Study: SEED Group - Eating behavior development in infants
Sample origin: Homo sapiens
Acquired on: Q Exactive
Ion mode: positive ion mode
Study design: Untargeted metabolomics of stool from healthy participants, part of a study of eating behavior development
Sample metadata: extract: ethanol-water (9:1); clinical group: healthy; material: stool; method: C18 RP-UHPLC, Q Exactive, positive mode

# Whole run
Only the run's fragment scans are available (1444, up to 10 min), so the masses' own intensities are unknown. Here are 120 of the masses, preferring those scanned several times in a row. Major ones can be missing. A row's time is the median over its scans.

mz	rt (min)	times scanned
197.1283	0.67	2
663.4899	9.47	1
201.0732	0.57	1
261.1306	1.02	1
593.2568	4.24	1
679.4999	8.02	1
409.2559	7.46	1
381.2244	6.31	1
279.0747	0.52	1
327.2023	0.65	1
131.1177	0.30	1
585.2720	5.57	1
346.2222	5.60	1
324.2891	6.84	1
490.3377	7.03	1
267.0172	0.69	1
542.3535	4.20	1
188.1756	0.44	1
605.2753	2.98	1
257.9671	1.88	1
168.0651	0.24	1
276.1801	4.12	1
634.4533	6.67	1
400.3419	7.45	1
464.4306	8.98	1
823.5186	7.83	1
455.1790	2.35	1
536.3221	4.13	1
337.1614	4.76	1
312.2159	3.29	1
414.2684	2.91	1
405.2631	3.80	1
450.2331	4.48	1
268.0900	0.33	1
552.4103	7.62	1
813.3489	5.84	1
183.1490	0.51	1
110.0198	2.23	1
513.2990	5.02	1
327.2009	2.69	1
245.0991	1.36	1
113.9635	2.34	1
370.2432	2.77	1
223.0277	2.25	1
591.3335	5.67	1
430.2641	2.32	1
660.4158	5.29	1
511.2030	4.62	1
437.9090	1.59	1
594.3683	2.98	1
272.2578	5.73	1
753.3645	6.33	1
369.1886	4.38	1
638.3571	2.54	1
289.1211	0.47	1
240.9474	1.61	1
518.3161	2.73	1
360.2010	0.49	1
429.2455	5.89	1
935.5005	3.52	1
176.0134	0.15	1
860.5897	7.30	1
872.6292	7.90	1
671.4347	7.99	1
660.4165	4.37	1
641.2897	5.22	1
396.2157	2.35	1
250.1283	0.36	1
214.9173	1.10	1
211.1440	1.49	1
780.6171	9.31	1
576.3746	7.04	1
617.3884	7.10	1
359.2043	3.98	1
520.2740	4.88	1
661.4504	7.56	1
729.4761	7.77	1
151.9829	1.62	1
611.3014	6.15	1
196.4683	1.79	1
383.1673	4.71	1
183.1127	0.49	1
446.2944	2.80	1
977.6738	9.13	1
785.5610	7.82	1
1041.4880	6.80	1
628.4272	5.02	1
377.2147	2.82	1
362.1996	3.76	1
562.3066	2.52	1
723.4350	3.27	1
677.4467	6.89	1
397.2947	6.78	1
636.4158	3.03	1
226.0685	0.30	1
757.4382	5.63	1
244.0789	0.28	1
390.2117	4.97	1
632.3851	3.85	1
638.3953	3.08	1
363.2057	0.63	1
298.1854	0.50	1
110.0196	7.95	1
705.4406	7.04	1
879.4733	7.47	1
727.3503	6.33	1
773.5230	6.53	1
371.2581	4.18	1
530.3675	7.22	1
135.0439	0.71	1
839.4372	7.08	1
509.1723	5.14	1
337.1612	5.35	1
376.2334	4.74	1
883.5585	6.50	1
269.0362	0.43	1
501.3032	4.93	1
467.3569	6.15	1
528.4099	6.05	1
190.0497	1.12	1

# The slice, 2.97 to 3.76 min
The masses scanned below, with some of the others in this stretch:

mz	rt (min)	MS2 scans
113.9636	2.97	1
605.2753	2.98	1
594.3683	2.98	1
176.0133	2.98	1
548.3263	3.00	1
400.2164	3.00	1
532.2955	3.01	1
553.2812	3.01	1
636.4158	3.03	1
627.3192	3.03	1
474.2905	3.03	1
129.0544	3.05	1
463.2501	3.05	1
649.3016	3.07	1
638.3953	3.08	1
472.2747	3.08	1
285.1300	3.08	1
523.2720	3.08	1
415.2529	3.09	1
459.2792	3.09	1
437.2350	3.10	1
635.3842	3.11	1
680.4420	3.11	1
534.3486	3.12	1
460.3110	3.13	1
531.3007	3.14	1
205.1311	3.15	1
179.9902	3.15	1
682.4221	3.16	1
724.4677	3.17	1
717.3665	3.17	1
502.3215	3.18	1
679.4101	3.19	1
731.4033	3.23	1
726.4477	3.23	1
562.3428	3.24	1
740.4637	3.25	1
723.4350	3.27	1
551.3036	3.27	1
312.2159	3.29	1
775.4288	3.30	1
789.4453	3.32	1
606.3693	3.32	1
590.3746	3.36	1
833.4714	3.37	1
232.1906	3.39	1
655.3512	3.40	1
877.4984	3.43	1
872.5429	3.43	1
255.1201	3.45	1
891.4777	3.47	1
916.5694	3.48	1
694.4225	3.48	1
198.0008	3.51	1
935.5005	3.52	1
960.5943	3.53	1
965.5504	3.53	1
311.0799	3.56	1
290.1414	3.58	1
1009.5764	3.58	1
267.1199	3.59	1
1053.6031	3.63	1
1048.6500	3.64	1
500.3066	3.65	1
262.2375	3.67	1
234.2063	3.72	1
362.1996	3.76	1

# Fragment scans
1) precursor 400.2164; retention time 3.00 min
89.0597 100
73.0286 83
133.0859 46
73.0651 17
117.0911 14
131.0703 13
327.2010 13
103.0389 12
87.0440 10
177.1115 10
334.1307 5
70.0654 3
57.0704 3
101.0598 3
Best ion formula, uncertain: C16H34NO10+.
Annotated peaks:
- 73.0286 C3H5O2+
- 73.0651 C4H9O+
- 87.0440 C4H7O2+
- 89.0597 C4H9O2+
- 103.0389 C4H7O3+
- 117.0911 C6H13O2+
- 131.0703 C6H11O3+
- 177.1115 C8H17O4+
- 327.2010 C14H31O8+ loss of C2H3NO2
Candidates for C16H30O10 [M+NH4]+, with the chance of each:
- O=C(O)CCOCCOCCOCCOCCOCCOCCC(=O)O (0.38)
- O=COCCOCCOCCOCCOCCOCCOCCOC=O (in silico) (0.03)
- something else (0.59)

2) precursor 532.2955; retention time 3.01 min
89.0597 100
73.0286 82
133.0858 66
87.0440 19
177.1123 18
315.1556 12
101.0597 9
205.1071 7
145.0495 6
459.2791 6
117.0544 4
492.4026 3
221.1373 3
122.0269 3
Best ion formula, uncertain: C22H46NO13+.
Annotated peaks:
- 73.0286 C3H5O2+
- 87.0440 C4H7O2+
- 89.0597 C4H9O2+
- 101.0597 C5H9O2+
- 145.0495 C6H9O4+
- 177.1123 C8H17O4+
- 205.1071 C9H17O5+
- 459.2791 C20H43O11+ loss of C2H3NO2
Candidates for C22H42O13 [M+NH4]+, with the chance of each:
- O=C(O)CCOCCOCCOCCOCCOCCOCCOCCOCCOCCC(=O)O (0.18)
- O=COCCOCCOCCOCCOCCOCCOCCOCCOCCOCCOC=O (in silico) (0.09)
- O=CC(=O)OCCOCCOCCOCCOCCOCCOCCOCCOCCOCCO (in silico) (0.03)
- something else (0.70)

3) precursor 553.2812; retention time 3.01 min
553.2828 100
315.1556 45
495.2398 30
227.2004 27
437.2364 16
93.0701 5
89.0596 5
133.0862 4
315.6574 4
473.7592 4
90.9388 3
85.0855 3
Likely formula C23H46O13 ([M+Na]+, ion C23H46NaO13+). Another ion of the same compound would help confirm this.
Annotated peaks:
- 89.0596 C4H9O2+
- 93.0701 C7H9+
- 227.2004 C14H27O2+
- 495.2398 C20H40NaO12+ loss of C3H6O
- 553.2828 precursor

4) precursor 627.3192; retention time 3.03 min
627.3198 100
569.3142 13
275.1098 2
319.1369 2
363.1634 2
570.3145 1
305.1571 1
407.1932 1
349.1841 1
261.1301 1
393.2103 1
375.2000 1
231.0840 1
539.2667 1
Best ion formula, uncertain: C26H52NaO15+. A better scan would help confirm this.
Annotated peaks:
- 231.0840 C8H16NaO6+
- 261.1301 C10H22NaO6+
- 275.1098 C10H20NaO7+
- 305.1571 C12H26NaO7+
- 319.1369 C12H24NaO8+
- 363.1634 C14H28NaO9+
- 375.2000 C16H32NaO8+
- 539.2667 C22H44NaO13+ loss of C4H8O2
- 627.3198 precursor

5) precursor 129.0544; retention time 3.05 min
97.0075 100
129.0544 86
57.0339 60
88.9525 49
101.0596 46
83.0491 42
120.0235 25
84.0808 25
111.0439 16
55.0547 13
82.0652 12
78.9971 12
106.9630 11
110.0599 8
Neutral losses: H2O to 111.0439, CO to 101.0596, CH2O2 to 83.0491, C2H2O3 to 55.0547. Low-mass fragments fit 111.0439 C6H7O2+, 101.0596 C5H9O2+, 83.0491 C5H7O+, 57.0339 C3H5O+, 55.0547 C4H7+.

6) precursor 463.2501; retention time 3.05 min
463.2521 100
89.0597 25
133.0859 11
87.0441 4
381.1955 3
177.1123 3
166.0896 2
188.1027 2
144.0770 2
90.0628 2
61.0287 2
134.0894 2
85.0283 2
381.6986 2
Likely formula C20H40O10 ([M+Na]+, ion C20H40NaO10+). Another ion of the same compound would help confirm this.
Annotated peaks:
- 61.0287 C2H5O2+
- 85.0283 C4H5O2+
- 87.0441 C4H7O2+
- 89.0597 C4H9O2+
- 177.1123 C8H17O4+
- 463.2521 precursor

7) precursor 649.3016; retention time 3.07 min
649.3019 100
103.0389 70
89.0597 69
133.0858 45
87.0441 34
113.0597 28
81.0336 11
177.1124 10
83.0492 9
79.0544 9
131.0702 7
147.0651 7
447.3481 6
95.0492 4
Ranked ion formulas (unconfirmed): C37H45O10+ 0.28. Low-mass fragments fit 131.0702 C6H11O3+, 113.0597 C6H9O2+, 103.0389 C4H7O3+, 95.0492 C6H7O+, 89.0597 C4H9O2+, 87.0441 C4H7O2+, 83.0492 C5H7O+, 81.0336 C5H5O+, 79.0544 C6H7+. Possible markers: 89.0597 (polyethylene glycol unit).

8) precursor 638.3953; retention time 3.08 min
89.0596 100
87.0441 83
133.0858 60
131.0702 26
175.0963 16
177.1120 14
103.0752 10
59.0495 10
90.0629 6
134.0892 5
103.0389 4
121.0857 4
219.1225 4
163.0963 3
Likely formula C27H56O15 ([M+NH4]+, ion C27H60NO15+).
Annotated peaks:
- 59.0495 C3H7O+
- 87.0441 C4H7O2+
- 89.0596 C4H9O2+
- 103.0389 C4H7O3+
- 103.0752 C5H11O2+
- 131.0702 C6H11O3+
- 175.0963 C8H15O4+
- 177.1120 C8H17O4+

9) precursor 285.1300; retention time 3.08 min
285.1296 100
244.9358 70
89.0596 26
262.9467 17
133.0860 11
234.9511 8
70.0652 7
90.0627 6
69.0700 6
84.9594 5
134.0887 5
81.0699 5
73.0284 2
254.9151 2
Low-mass fragments fit 89.0596 C4H9O2+, 81.0699 C6H9+, 70.0652 C4H8N+, 69.0700 C5H9+. Possible markers: 89.0596 (polyethylene glycol unit).

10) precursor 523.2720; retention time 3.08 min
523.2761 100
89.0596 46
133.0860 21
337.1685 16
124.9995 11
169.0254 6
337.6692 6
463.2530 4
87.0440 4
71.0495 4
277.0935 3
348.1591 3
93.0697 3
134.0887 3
Low-mass fragments fit 93.0697 C7H9+, 89.0596 C4H9O2+, 87.0440 C4H7O2+, 71.0495 C4H7O+. Possible markers: 89.0596 (polyethylene glycol unit).

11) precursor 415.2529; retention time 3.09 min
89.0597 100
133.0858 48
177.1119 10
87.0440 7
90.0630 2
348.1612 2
C18H38O10, [M+H]+: Nonaethylene glycol or an isomer (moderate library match). OCCOCCOCCOCCOCCOCCOCCOCCOCCO.
Annotated peaks:
- 87.0440 C4H7O2+
- 89.0597 C4H9O2+
- 177.1119 C8H17O4+

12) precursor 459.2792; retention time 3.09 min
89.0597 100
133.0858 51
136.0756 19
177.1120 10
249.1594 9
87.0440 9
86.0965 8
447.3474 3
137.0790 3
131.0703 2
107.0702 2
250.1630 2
Likely decaethylene glycol, OCCOCCOCCOCCOCCOCCOCCOCCOCCOCCO (C20H42O11, [M+H]+). Likely class: Organooxygen compounds.
Annotated peaks:
- 87.0440 C4H7O2+
- 89.0597 C4H9O2+ (piece *CCOCCO)
- 177.1120 C8H17O4+ (piece *CCOCCOCCOCCO)
Candidates for C20H42O11 [M+H]+, with the chance of each:
- decaethylene glycol, OCCOCCOCCOCCOCCOCCOCCOCCOCCOCCO (0.90)
- something else (0.10)

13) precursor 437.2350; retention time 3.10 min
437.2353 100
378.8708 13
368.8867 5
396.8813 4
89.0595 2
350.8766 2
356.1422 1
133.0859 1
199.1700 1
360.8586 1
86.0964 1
Elutes with scan 11, and the two masses fit one molecule, C18H38O10, as [M+H]+ there and [M+Na]+ here. That would make the ion C18H38NaO10+.

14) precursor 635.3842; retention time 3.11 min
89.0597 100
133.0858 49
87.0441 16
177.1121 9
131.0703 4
Likely HO-PEG14-OH, OCCOCCOCCOCCOCCOCCOCCOCCOCCOCCOCCOCCOCCOCCO (C28H58O15, [M+H]+). Likely class: Organooxygen compounds.
Annotated peaks:
- 87.0441 C4H7O2+
- 89.0597 C4H9O2+ (piece *CCOCCO)
- 177.1121 C8H17O4+ (piece *CCOCCOCCOCCO)
Candidates for C28H58O15 [M+H]+, with the chance of each:
- HO-PEG14-OH, OCCOCCOCCOCCOCCOCCOCCOCCOCCOCCOCCOCCOCCOCCO (0.83)
- something else (0.17)

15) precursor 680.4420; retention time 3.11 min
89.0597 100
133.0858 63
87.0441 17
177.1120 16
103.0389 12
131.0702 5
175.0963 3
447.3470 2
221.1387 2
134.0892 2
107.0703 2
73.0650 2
Likely formula C30H62O15 ([M+NH4]+, ion C30H66NO15+).
Annotated peaks:
- 87.0441 C4H7O2+
- 89.0597 C4H9O2+
- 103.0389 C4H7O3+
- 131.0702 C6H11O3+
- 177.1120 C8H17O4+
Candidates for C30H62O15 [M+NH4]+, with the chance of each:
- CCOCCOCCOCCOCCOCCOCCOCCOCCOCCOCCOCCOCCOCCOCCO (0.43)
- OCCOCCOCCOCCOCCOCCOCCCCOCCOCCOCCOCCOCCOCCOCCO (0.17)
- something else (0.40)

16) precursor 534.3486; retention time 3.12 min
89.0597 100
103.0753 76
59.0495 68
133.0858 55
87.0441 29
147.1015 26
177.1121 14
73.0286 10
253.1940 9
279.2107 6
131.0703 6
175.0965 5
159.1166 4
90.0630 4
Likely COCCOCCOCCOCCOCCOCCOCCOCCOCCOCCOCCO (C23H48O12, [M+NH4]+).
Annotated peaks:
- 59.0495 C3H7O+
- 73.0286 C3H5O2+
- 87.0441 C4H7O2+
- 89.0597 C4H9O2+
- 103.0753 C5H11O2+ (piece *CCOCCOC)
- 131.0703 C6H11O3+
- 147.1015 C7H15O3+ (piece *CCOCCOCCOC)
- 159.1166 C12H15+
- 175.0965 C8H15O4+
- 177.1121 C8H17O4+
- 253.1940 C19H25+
- 279.2107 C21H27+
Candidates for C23H48O12 [M+NH4]+, with the chance of each:
- COCCOCCOCCOCCOCCOCCOCCOCCOCCOCCOCCO (0.72)
- something else (0.28)

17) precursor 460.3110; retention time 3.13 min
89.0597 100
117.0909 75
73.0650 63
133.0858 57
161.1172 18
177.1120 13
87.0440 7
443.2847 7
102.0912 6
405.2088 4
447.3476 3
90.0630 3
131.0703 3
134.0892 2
Likely PEG-10EO, CCOCCOCCOCCOCCOCCOCCOCCOCCOCCO (C20H42O10, [M+NH4]+).
Annotated peaks:
- 73.0650 C4H9O+ (piece *CCOCC)
- 87.0440 C4H7O2+
- 89.0597 C4H9O2+
- 117.0909 C6H13O2+ (piece *CCOCCOCC)
- 161.1172 C8H17O3+ (piece *CCOCCOCCOCC)
- 177.1120 C8H17O4+
- 443.2847 C20H43O10+ loss of NH3
Candidates for C20H42O10 [M+NH4]+, with the chance of each:
- PEG-10EO, CCOCCOCCOCCOCCOCCOCCOCCOCCOCCO (0.74)
- something else (0.26)

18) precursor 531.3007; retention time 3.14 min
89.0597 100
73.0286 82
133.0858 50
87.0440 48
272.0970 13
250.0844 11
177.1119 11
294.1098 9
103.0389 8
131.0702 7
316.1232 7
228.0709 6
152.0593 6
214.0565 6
Likely formula C23H46O13 ([M+H]+, ion C23H47O13+).
Annotated peaks:
- 73.0286 C3H5O2+
- 87.0440 C4H7O2+
- 89.0597 C4H9O2+
- 103.0389 C4H7O3+
- 131.0702 C6H11O3+
- 177.1119 C8H17O4+
- 250.0844 C13H14O5+•
Candidates for C23H46O13 [M+H]+, with the chance of each:
- O=C(O)CCOCCOCCOCCOCCOCCOCCOCCOCCOCCOCCO (0.07)
- COC(=O)COCCOCCOCCOCCOCCOCCOCCOCCOCCOCCO (0.05)
- something else (0.88)

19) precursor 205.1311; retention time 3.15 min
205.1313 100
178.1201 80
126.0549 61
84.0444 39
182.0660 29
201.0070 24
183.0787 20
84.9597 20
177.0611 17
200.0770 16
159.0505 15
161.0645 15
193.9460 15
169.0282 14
Best ion formula, uncertain: C10H18N2NaO+. Some main peaks are unassigned, so the spectrum may be mixed.

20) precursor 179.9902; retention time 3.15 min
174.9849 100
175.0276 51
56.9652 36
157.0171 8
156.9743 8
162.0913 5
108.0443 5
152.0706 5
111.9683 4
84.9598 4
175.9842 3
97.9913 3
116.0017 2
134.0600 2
Likely inorganic or metal-containing ion.

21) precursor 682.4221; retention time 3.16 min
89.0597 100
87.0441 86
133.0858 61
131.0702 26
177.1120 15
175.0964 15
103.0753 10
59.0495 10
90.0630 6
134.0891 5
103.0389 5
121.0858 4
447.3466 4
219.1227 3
Likely formula C29H60O16 ([M+NH4]+, ion C29H64NO16+).
Annotated peaks:
- 59.0495 C3H7O+
- 87.0441 C4H7O2+
- 89.0597 C4H9O2+
- 103.0389 C4H7O3+
- 103.0753 C5H11O2+
- 131.0702 C6H11O3+
- 175.0964 C8H15O4+
- 177.1120 C8H17O4+

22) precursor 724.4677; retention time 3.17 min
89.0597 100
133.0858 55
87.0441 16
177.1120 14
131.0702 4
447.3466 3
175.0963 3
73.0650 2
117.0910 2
Best ion formula, uncertain: C32H70NO16+.
Annotated peaks:
- 87.0441 C4H7O2+
- 89.0597 C4H9O2+
- 131.0702 C6H11O3+
- 177.1120 C8H17O4+
Candidates for C32H66O16 [M+NH4]+, with the chance of each:
- OCCOCCOCCOCCOCCOCCOCCOCCCCOCCOCCOCCOCCOCCOCCOCCO (in silico) (0.11)
- CCOCCOCCOCCOCCOCCOCCOCCOCCOCCOCCOCCOCCOCCOCCOCCO (0.04)
- something else (0.85)

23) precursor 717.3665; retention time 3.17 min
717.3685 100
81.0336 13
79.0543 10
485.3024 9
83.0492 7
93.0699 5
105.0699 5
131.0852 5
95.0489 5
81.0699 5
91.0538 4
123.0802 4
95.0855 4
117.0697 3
Low-mass fragments fit 131.0852 C10H11+, 117.0697 C9H9+, 105.0699 C8H9+, 95.0855 C7H11+, 93.0699 C7H9+, 91.0538 C7H7+, 83.0492 C5H7O+, 81.0699 C6H9+, 81.0336 C5H5O+, 79.0543 C6H7+. Possible markers: 91.0538 (benzyl or tropylium).

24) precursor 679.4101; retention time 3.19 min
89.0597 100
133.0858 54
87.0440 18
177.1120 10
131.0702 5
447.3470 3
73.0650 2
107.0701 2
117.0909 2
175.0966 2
Likely HO-PEG15-OH, OCCOCCOCCOCCOCCOCCOCCOCCOCCOCCOCCOCCOCCOCCOCCO (C30H62O16, [M+H]+). Likely class: Organooxygen compounds.
Annotated peaks:
- 87.0440 C4H7O2+
- 89.0597 C4H9O2+ (piece *CCOCCO)
- 131.0702 C6H11O3+
- 177.1120 C8H17O4+ (piece *CCOCCOCCOCCO)
Candidates for C30H62O16 [M+H]+, with the chance of each:
- HO-PEG15-OH, OCCOCCOCCOCCOCCOCCOCCOCCOCCOCCOCCOCCOCCOCCOCCO (0.86)
- something else (0.14)

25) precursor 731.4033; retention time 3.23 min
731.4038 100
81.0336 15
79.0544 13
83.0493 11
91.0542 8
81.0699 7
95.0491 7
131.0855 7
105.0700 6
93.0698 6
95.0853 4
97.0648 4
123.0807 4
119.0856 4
Best ion formula, uncertain: C31H64NaO17+. Another ion of the same compound would help confirm this.
Annotated peaks:
- 79.0544 C6H7+
- 81.0336 C5H5O+
- 81.0699 C6H9+
- 83.0493 C5H7O+
- 91.0542 C7H7+
- 93.0698 C7H9+
- 95.0491 C6H7O+
- 95.0853 C7H11+
- 97.0648 C6H9O+
- 105.0700 C8H9+
- 119.0856 C9H11+
- 123.0807 C8H11O+
- 131.0855 C10H11+
- 731.4038 precursor

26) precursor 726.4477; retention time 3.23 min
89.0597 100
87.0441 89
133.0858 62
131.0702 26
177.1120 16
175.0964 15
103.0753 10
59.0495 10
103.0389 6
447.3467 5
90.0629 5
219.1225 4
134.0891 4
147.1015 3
Likely formula C31H64O17 ([M+NH4]+, ion C31H68NO17+).
Annotated peaks:
- 59.0495 C3H7O+
- 87.0441 C4H7O2+
- 89.0597 C4H9O2+
- 103.0389 C4H7O3+
- 103.0753 C5H11O2+
- 131.0702 C6H11O3+
- 175.0964 C8H15O4+
- 177.1120 C8H17O4+

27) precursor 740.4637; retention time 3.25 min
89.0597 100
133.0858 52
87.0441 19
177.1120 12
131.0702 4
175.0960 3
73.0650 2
Likely HO-PEG16-OH, OCCOCCOCCOCCOCCOCCOCCOCCOCCOCCOCCOCCOCCOCCOCCOCCO (C32H66O17, [M+NH4]+). Likely class: Organooxygen compounds.
Annotated peaks:
- 87.0441 C4H7O2+
- 89.0597 C4H9O2+ (piece *CCOCCO)
- 131.0702 C6H11O3+
- 177.1120 C8H17O4+ (piece *CCOCCOCCOCCO)
Candidates for C32H66O17 [M+NH4]+, with the chance of each:
- HO-PEG16-OH, OCCOCCOCCOCCOCCOCCOCCOCCOCCOCCOCCOCCOCCOCCOCCOCCO (0.84)
- something else (0.16)

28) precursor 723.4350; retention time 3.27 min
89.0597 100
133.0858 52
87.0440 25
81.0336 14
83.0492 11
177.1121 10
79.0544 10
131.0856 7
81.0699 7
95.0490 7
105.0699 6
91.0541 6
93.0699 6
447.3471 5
Comes out with scan 27, and together they fit one molecule, C32H66O17, as [M+NH4]+ there and [M+H]+ here. Likely HO-PEG16-OH, OCCOCCOCCOCCOCCOCCOCCOCCOCCOCCOCCOCCOCCOCCOCCOCCO (C32H66O17, [M+H]+). A better scan would help confirm this.
Annotated peaks:
- 79.0544 C6H7+
- 81.0336 C5H5O+
- 81.0699 C6H9+
- 83.0492 C5H7O+
- 87.0440 C4H7O2+
- 89.0597 C4H9O2+ (piece *CCOCCO)
- 91.0541 C7H7+
- 93.0699 C7H9+
- 95.0490 C6H7O+
- 105.0699 C8H9+
- 131.0856 C10H11+
- 177.1121 C8H17O4+ (piece *CCOCCOCCOCCO)
Candidates for C32H66O17 [M+H]+, with the chance of each:
- HO-PEG16-OH, OCCOCCOCCOCCOCCOCCOCCOCCOCCOCCOCCOCCOCCOCCOCCOCCO (0.77)
- something else (0.23)

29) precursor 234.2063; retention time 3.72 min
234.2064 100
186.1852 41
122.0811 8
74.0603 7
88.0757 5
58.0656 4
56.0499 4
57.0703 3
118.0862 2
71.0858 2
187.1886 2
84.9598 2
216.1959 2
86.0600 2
The ion is C12H28NO3+.
Annotated peaks:
- 56.0499 C3H6N+
- 57.0703 C4H9+
- 58.0656 C3H8N+
- 71.0858 C5H11+
- 74.0603 C3H8NO+
- 88.0757 C4H10NO+
- 118.0862 C5H12NO2+
- 122.0811 C4H12NO3+
- 186.1852 C11H24NO+ loss of CH4O2
- 216.1959 C12H26NO2+ loss of H2O
- 234.2064 precursor

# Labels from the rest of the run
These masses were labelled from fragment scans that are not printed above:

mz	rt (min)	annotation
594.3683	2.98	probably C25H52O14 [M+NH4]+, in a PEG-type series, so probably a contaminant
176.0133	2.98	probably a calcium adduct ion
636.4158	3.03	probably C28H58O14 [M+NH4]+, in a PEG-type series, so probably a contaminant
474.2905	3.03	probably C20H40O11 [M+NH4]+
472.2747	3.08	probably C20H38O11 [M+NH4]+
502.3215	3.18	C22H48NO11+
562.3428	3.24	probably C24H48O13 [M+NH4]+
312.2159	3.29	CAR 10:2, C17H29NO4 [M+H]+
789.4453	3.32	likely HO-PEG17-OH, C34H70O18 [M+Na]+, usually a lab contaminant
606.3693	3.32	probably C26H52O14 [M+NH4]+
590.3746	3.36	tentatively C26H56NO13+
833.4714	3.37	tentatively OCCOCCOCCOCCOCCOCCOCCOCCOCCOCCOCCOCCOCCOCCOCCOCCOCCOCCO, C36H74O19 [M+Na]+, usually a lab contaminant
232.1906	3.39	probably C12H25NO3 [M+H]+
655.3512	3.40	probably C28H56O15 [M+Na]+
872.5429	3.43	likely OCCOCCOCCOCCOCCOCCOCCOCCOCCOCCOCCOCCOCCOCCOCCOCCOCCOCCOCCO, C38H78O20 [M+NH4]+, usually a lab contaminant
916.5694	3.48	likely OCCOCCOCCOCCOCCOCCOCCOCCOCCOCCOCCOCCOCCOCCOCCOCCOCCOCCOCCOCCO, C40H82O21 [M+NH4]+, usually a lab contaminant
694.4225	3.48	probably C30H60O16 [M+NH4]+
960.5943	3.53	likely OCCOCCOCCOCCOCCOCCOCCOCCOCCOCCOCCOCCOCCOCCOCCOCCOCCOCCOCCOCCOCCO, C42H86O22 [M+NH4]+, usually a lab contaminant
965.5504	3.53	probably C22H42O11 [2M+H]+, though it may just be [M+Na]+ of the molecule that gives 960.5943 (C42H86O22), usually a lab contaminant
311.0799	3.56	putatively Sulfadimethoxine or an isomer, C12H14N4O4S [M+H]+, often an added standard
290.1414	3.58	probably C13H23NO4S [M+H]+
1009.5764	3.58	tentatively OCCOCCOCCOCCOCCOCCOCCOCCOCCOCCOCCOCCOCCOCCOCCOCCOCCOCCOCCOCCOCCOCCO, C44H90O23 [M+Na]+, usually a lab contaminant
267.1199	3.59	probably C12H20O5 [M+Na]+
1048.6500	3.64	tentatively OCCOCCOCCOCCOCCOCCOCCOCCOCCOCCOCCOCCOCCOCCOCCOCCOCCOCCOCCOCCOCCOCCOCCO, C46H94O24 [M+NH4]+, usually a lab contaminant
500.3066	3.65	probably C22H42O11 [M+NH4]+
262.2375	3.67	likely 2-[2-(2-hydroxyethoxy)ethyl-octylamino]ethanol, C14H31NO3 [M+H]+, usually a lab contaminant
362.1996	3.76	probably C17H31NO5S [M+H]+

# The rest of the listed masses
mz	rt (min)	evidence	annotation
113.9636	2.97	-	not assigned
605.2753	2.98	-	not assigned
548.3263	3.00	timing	probably [M+NH4]+ of the molecule that gives 553.2812 (C23H46O13)
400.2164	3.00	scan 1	tentatively C16H34NO10+
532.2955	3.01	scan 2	tentatively C22H46NO13+
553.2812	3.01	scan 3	probably C23H46O13 [M+Na]+
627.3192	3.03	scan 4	tentatively C26H52NaO15+
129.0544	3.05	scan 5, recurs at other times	not assigned (perhaps background, or a peak's tail)
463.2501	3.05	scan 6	probably C20H40O10 [M+Na]+
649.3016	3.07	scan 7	not assigned
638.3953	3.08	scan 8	probably C27H56O15 [M+NH4]+, in a PEG-type series, so probably a contaminant
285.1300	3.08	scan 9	not assigned
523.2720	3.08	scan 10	not assigned
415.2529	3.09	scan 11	tentatively Nonaethylene glycol or an isomer, C18H38O10 [M+H]+, usually a lab contaminant
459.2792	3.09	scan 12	likely decaethylene glycol, C20H42O11 [M+H]+, usually a lab contaminant
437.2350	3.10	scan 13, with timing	probably [M+Na]+ of the molecule that gives 415.2529 (tentatively Nonaethylene glycol or an isomer), usually a lab contaminant
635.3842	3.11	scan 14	likely HO-PEG14-OH, C28H58O15 [M+H]+, usually a lab contaminant
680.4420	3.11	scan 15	probably C30H62O15 [M+NH4]+, in a PEG-type series, so probably a contaminant
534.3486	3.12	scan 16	likely COCCOCCOCCOCCOCCOCCOCCOCCOCCOCCOCCO, C23H48O12 [M+NH4]+, usually a lab contaminant
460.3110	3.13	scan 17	likely PEG-10EO, C20H42O10 [M+NH4]+, usually a lab contaminant
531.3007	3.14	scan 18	probably C23H46O13 [M+H]+
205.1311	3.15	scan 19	tentatively C10H18N2NaO+ (the spectrum may be mixed)
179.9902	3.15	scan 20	probably an inorganic or metal-containing ion
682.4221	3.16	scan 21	probably C29H60O16 [M+NH4]+, in a PEG-type series, so probably a contaminant
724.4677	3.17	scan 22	tentatively C32H70NO16+, in a PEG-type series, so probably a contaminant
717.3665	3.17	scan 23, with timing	probably [M+K]+ of the molecule that gives 679.4101 (likely HO-PEG15-OH), usually a lab contaminant
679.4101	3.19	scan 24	likely HO-PEG15-OH, C30H62O16 [M+H]+, usually a lab contaminant
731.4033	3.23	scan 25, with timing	probably [M+Na]+ of the molecule that gives 726.4477 (C31H64O17), in a PEG-type series, so probably a contaminant
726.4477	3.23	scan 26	probably C31H64O17 [M+NH4]+, in a PEG-type series, so probably a contaminant
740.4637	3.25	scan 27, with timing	probably [M+NH4]+ of the molecule that gives 723.4350 (likely HO-PEG16-OH), usually a lab contaminant
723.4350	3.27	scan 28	likely HO-PEG16-OH, C32H66O17 [M+H]+, usually a lab contaminant
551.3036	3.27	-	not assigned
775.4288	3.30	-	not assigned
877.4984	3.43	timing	probably [M+Na]+ of the molecule that gives 872.5429 (C38H78O20), usually a lab contaminant
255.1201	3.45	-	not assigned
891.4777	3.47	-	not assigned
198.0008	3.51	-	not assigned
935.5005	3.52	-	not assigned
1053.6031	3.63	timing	probably [M+Na]+ of the molecule that gives 1048.6500 (C46H94O24), usually a lab contaminant
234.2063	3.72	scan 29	C12H28NO3+

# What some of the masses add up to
- At 3.01 min, 2 masses probably come from one molecule, C23H46O13: 553.2812 [M+Na]+ and 548.3263 [M+NH4]+.
- At 3.09 min, 2 masses probably come from one molecule, tentatively Nonaethylene glycol or an isomer (C18H38O10), usually a lab contaminant: 415.2529 [M+H]+ and 437.2350 [M+Na]+.
- At 3.19 min, 2 masses probably come from one molecule, likely HO-PEG15-OH (C30H62O16), usually a lab contaminant: 679.4101 [M+H]+ and 717.3665 [M+K]+.
- At 3.23 min, 2 masses probably come from one molecule, C31H64O17, in a PEG-type series, so probably a contaminant: 726.4477 [M+NH4]+ and 731.4033 [M+Na]+.
- At 3.27 min, 2 masses probably come from one molecule, likely HO-PEG16-OH (C32H66O17), usually a lab contaminant: 723.4350 [M+H]+ and 740.4637 [M+NH4]+.
- At 3.43 min, 2 masses probably come from one molecule, likely OCCOCCOCCOCCOCCOCCOCCOCCOCCOCCOCCOCCOCCOCCOCCOCCOCCOCCOCCO (C38H78O20), usually a lab contaminant: 872.5429 [M+NH4]+ and 877.4984 [M+Na]+.
- At 3.64 min, 2 masses probably come from one molecule, tentatively OCCOCCOCCOCCOCCOCCOCCOCCOCCOCCOCCOCCOCCOCCOCCOCCOCCOCCOCCOCCOCCOCCOCCO (C46H94O24), usually a lab contaminant: 1048.6500 [M+NH4]+ and 1053.6031 [M+Na]+.